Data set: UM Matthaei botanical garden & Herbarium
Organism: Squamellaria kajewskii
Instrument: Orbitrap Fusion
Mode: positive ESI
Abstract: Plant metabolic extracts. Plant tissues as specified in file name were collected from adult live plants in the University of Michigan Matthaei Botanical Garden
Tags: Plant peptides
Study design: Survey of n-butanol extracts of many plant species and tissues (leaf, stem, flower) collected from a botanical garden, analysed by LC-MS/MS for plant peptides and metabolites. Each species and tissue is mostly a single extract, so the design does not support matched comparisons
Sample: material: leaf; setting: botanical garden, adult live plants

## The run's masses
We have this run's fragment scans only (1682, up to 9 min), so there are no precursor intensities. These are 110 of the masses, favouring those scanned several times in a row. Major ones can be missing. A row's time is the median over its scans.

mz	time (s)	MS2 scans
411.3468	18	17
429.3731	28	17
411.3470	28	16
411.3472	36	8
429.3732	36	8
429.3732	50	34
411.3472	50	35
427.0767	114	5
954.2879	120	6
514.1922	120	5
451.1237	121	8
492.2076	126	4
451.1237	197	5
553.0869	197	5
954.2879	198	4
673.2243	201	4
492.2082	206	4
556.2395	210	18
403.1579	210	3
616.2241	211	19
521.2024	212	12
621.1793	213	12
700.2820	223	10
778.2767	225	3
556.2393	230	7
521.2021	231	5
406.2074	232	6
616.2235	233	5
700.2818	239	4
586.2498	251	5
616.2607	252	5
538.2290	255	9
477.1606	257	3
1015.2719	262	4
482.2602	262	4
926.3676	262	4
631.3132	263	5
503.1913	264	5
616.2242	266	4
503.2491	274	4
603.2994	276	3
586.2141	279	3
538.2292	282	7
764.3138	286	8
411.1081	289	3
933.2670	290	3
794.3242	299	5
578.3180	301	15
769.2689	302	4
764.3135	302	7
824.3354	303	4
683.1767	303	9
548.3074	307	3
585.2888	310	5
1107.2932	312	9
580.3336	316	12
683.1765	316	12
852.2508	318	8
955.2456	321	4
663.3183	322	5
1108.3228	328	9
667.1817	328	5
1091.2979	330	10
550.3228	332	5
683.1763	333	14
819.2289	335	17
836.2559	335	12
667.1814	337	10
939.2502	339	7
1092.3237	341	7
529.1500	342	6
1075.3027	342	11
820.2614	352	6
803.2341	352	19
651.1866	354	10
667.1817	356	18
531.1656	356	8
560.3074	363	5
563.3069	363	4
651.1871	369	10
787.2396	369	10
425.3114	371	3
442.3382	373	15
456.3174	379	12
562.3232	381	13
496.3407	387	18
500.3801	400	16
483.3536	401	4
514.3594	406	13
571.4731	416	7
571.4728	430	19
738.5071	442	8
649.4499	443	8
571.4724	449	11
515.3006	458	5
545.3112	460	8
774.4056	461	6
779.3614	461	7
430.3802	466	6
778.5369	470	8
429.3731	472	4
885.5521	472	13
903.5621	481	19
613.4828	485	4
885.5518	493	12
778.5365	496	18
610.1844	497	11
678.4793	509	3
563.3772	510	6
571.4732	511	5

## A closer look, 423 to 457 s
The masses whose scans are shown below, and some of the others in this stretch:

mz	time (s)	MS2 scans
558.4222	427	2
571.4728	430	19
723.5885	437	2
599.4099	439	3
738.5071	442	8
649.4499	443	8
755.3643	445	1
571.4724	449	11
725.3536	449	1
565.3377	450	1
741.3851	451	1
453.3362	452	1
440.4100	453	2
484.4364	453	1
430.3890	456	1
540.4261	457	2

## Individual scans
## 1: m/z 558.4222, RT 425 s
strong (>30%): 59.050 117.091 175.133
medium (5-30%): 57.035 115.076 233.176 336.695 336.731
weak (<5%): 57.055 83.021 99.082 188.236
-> C27H56O10, seen as [M+NH4]+; assigned to PPG (9), CC(O)COC(C)COC(C)COC(C)COC(C)COC(C)COC(C)COC(C)COC(C)CO. Confidence 0.96.
Structure candidates for C27H56O10 [M+NH4]+, most likely first: PPG (9), CC(O)COC(C)COC(C)COC(C)COC(C)COC(C)COC(C)COC(C)COC(C)CO, p=96% | other, p=4%

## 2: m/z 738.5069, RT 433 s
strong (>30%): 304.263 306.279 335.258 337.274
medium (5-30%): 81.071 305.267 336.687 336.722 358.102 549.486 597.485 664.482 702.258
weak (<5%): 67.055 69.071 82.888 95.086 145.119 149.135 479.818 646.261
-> Fragments: 337.274 C21H37O3+, 335.258 C21H35O3+, 306.279 C20H36NO+, 304.263 C20H34NO+, 81.071 C6H9+, 69.071 C5H9+. Likely formula C41H72NO8P ([M+H]+, ion C41H73NO8P+). Confidence 0.96. Likely class: Glycerophospholipids.

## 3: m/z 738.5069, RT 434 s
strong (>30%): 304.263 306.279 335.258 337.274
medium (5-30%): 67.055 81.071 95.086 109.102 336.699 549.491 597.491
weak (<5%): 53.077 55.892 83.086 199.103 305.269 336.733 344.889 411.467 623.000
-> Peaks explained: 306.279 C20H36NO+, 304.263 C20H34NO+. Likely formula C41H72NO8P ([M+H]+, ion C41H73NO8P+). Confidence 0.97.

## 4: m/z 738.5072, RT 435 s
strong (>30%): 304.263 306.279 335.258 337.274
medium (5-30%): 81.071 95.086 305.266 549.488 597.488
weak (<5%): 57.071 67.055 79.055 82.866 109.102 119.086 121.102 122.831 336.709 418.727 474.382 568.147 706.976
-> Likely formula C41H72NO8P ([M+H]+, ion C41H73NO8P+). Confidence 0.98.

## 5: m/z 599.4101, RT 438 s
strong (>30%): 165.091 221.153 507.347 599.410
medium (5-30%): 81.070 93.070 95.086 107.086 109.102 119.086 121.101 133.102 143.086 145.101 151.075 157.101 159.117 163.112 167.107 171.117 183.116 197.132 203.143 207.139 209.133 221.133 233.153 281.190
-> The ion is C40H55O4+. Confidence 0.95. Likely class: Prenol lipids.

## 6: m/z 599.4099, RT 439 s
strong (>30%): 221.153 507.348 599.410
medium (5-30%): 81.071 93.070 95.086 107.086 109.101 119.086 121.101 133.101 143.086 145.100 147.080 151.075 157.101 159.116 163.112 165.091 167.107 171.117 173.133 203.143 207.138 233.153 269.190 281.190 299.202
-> The ion is C40H55O4+. Confidence 0.99. Likely class: Prenol lipids.

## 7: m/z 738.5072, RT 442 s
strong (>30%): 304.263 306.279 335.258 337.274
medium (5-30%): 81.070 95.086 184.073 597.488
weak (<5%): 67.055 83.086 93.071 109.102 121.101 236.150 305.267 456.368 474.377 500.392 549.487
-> The ion is C41H73NO8P+. Confidence 0.99.

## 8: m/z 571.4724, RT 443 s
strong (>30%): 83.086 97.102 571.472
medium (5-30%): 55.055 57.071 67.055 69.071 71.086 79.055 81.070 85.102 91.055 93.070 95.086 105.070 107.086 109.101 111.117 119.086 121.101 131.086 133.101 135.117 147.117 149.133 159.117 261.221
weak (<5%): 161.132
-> Ion formula probably C37H63O4+.

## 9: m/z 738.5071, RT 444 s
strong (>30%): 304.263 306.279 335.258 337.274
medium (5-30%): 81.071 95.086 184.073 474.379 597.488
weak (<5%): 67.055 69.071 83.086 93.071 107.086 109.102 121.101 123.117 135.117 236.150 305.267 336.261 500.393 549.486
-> The ion is C41H73NO8P+. Confidence 0.99.

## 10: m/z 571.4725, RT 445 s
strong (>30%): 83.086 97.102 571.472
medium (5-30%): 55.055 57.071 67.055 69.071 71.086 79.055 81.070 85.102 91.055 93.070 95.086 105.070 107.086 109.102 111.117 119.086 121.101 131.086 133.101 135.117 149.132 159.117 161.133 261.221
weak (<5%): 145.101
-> Ion formula probably C37H63O4+.

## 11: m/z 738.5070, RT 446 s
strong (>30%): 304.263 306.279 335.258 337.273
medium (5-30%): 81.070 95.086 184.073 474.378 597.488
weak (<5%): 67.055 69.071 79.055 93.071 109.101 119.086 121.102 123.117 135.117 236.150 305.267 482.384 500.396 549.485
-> The ion is C41H73NO8P+. Confidence 0.99.

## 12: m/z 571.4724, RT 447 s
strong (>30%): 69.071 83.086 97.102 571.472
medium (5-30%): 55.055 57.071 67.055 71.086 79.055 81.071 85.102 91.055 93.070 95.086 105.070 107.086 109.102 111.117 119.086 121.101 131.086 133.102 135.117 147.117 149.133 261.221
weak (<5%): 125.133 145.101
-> Ion formula probably C37H63O4+.

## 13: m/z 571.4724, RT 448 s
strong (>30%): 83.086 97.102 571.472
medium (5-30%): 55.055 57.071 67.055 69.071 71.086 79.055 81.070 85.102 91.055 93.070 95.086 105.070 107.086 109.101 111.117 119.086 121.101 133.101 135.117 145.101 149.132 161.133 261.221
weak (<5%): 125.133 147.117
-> Assigned product ions: 97.102 C7H13+, 83.086 C6H11+, 69.071 C5H9+. Ion formula probably C37H63O4+.

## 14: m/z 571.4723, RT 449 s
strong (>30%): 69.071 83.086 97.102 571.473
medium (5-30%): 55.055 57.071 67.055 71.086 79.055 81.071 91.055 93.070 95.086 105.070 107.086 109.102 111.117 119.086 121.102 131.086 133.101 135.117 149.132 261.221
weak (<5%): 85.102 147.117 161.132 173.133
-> Assigned ions: 97.102 C7H13+, 83.086 C6H11+. Ion formula probably C37H63O4+.

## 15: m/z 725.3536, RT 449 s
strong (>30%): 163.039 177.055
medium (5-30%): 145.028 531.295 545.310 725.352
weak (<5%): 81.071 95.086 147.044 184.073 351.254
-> Ion formula probably C40H53O12+. Confidence 0.68.

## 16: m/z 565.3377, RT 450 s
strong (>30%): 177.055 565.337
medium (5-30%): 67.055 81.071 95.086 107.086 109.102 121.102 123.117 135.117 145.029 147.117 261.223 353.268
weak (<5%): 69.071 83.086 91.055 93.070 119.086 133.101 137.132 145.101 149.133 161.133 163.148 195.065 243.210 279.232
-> Assigned product ions: 177.055 C10H9O3+, 81.071 C6H9+. Likely formula C31H48O9 ([M+H]+, ion C31H49O9+). Confidence 0.73.

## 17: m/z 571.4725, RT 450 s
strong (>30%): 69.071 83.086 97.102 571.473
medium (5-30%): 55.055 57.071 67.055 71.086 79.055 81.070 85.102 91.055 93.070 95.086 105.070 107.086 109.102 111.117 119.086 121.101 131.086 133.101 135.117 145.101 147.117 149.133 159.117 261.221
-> Ion formula probably C37H63O4+.

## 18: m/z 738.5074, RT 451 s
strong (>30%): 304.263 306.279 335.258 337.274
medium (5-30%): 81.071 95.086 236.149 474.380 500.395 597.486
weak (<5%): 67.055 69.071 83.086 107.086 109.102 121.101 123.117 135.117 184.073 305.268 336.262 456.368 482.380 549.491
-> Likely formula C41H72NO8P ([M+H]+, ion C41H73NO8P+). Confidence 0.98.

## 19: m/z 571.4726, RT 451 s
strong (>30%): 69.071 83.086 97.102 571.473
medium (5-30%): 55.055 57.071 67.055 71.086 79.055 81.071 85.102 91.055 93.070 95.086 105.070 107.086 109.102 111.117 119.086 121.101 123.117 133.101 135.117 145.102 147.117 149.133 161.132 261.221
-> Ion formula probably C37H63O4+.

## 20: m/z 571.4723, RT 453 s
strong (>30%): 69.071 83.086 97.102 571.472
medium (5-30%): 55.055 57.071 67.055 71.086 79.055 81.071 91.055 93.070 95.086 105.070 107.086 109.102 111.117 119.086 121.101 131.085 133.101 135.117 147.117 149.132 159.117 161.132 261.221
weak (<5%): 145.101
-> Ion formula probably C37H63O4+.

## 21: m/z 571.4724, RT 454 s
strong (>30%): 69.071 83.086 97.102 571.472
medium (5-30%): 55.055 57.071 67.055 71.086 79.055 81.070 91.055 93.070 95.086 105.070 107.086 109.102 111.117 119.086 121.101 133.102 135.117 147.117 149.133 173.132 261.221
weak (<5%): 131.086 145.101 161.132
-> Ion formula probably C37H63O4+.

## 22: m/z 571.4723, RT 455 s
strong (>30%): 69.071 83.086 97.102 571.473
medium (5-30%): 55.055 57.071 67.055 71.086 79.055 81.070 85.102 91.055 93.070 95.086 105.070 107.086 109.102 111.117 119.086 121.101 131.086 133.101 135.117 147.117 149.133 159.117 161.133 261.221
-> Ion formula probably C37H63O4+.

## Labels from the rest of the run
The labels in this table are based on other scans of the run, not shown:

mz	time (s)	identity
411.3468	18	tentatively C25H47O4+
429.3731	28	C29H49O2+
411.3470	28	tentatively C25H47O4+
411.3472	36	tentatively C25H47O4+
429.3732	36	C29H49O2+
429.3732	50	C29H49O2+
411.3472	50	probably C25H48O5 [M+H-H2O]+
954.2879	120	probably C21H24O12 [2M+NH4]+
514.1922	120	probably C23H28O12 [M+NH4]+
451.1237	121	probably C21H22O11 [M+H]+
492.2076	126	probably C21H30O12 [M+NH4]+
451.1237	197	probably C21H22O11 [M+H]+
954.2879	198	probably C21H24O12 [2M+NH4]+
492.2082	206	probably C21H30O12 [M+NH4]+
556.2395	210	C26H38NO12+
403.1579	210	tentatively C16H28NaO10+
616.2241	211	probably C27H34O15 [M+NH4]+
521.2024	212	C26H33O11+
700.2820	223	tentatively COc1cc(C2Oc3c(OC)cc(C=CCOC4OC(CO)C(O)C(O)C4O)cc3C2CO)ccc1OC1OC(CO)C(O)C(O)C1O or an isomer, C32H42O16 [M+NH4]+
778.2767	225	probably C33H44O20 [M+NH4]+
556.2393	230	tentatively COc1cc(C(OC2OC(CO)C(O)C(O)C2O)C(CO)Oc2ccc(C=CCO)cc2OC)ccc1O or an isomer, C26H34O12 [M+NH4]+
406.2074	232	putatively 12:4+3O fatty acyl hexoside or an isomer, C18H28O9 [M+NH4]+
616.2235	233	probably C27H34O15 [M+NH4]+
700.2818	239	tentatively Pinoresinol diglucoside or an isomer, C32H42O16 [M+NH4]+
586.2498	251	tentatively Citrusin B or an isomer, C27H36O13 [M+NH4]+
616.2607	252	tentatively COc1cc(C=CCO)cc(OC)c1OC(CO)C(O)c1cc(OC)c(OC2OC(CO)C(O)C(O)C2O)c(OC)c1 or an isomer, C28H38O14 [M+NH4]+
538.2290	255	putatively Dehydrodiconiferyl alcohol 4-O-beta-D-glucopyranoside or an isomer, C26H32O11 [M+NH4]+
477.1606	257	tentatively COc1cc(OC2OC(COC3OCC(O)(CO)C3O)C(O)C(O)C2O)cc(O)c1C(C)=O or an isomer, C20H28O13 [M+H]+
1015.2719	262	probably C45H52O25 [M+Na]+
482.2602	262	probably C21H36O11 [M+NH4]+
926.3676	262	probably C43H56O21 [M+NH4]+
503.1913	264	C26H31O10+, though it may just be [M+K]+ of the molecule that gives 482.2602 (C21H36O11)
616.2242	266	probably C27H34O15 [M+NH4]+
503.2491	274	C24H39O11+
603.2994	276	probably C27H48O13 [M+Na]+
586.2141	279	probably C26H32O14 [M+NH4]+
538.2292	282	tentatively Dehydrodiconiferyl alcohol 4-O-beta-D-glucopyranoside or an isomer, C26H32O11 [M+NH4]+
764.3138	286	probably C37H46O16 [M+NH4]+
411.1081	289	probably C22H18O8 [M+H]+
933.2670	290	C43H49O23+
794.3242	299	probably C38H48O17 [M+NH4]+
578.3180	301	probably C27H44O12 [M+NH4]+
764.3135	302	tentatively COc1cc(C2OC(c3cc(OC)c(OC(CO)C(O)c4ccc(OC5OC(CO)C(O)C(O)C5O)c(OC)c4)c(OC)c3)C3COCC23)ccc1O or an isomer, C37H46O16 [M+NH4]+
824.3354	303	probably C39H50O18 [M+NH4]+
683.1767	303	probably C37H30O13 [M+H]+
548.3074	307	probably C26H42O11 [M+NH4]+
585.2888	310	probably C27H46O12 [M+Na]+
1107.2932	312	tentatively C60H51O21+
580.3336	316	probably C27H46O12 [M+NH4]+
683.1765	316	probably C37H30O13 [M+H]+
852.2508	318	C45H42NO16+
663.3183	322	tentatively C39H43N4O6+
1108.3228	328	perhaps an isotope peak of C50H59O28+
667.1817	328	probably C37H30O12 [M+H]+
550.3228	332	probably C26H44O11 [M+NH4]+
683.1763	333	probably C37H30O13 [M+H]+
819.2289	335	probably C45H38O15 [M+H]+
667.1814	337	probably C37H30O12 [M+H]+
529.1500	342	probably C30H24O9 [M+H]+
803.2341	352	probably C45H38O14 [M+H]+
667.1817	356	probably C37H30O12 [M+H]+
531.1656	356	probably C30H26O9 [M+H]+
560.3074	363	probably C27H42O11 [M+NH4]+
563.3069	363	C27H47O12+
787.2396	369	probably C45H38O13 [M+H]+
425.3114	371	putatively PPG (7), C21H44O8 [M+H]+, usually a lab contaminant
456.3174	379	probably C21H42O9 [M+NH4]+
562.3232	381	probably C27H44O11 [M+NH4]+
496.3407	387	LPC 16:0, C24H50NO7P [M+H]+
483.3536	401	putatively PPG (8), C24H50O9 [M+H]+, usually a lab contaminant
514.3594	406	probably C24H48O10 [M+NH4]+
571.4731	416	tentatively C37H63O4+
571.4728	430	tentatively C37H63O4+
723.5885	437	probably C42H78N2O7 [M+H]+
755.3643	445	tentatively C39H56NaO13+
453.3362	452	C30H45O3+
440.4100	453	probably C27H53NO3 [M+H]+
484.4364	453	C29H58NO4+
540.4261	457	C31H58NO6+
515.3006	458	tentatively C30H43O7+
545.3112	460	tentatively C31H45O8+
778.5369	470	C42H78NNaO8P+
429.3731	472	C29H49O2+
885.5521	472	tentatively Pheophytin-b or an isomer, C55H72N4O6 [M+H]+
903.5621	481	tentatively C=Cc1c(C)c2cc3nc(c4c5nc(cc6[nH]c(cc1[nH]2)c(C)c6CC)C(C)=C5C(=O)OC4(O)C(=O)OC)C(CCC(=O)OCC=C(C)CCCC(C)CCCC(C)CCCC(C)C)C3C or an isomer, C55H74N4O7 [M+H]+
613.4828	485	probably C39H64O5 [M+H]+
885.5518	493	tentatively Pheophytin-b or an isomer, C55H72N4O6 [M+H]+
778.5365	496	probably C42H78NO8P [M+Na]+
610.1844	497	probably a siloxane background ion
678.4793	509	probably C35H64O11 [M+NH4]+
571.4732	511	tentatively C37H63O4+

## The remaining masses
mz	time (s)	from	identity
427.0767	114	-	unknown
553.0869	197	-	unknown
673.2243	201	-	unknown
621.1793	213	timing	probably [M+Na]+ of the molecule that gives 616.2241 (C27H34O15)
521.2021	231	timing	probably [M+H-H2O]+ of the molecule that gives 556.2393 (C26H34O12)
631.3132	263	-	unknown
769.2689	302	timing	probably [M+Na]+ of the molecule that gives 764.3135 (C37H46O16)
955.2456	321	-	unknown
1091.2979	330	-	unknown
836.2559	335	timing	probably [M+NH4]+ of the molecule that gives 819.2289 (C45H38O15)
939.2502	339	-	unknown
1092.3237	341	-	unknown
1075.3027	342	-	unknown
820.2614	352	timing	probably [M+NH4]+ of the molecule that gives 803.2341 (C45H38O14)
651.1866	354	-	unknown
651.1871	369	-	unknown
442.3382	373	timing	probably [M+NH4]+ of the molecule that gives 425.3114 (putatively PPG (7)), usually a lab contaminant
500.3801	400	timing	probably [M+NH4]+ of the molecule that gives 483.3536 (putatively PPG (8)), usually a lab contaminant
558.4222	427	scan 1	PPG (9), C27H56O10 [M+NH4]+, usually a lab contaminant
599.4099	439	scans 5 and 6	C40H55O4+
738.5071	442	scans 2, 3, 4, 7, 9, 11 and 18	probably C41H72NO8P [M+H]+
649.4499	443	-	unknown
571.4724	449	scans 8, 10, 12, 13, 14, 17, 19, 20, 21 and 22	tentatively C37H63O4+
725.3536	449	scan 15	tentatively C40H53O12+
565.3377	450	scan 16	probably C31H48O9 [M+H]+
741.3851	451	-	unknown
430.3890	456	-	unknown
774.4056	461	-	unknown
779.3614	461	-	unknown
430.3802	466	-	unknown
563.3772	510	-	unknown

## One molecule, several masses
- At 211 s, 2 masses probably come from one molecule, C27H34O15: 616.2241 [M+NH4]+ and 621.1793 [M+Na]+.
- At 230 s, 2 masses probably come from one molecule, tentatively COc1cc(C(OC2OC(CO)C(O)C(O)C2O)C(CO)Oc2ccc(C=CCO)cc2OC)ccc1O or an isomer (C26H34O12): 556.2393 [M+NH4]+ and 521.2021 [M+H-H2O]+.
- At 302 s, 2 masses probably come from one molecule, tentatively COc1cc(C2OC(c3cc(OC)c(OC(CO)C(O)c4ccc(OC5OC(CO)C(O)C(O)C5O)c(OC)c4)c(OC)c3)C3COCC23)ccc1O or an isomer (C37H46O16): 764.3135 [M+NH4]+ and 769.2689 [M+Na]+.
- At 335 s, 2 masses probably come from one molecule, C45H38O15: 819.2289 [M+H]+ and 836.2559 [M+NH4]+.
- At 352 s, 2 masses probably come from one molecule, C45H38O14: 803.2341 [M+H]+ and 820.2614 [M+NH4]+.
- At 371 s, 2 masses probably come from one molecule, putatively PPG (7) (C21H44O8), usually a lab contaminant: 425.3114 [M+H]+ and 442.3382 [M+NH4]+.
- At 401 s, 2 masses probably come from one molecule, putatively PPG (8) (C24H50O9), usually a lab contaminant: 483.3536 [M+H]+ and 500.3801 [M+NH4]+.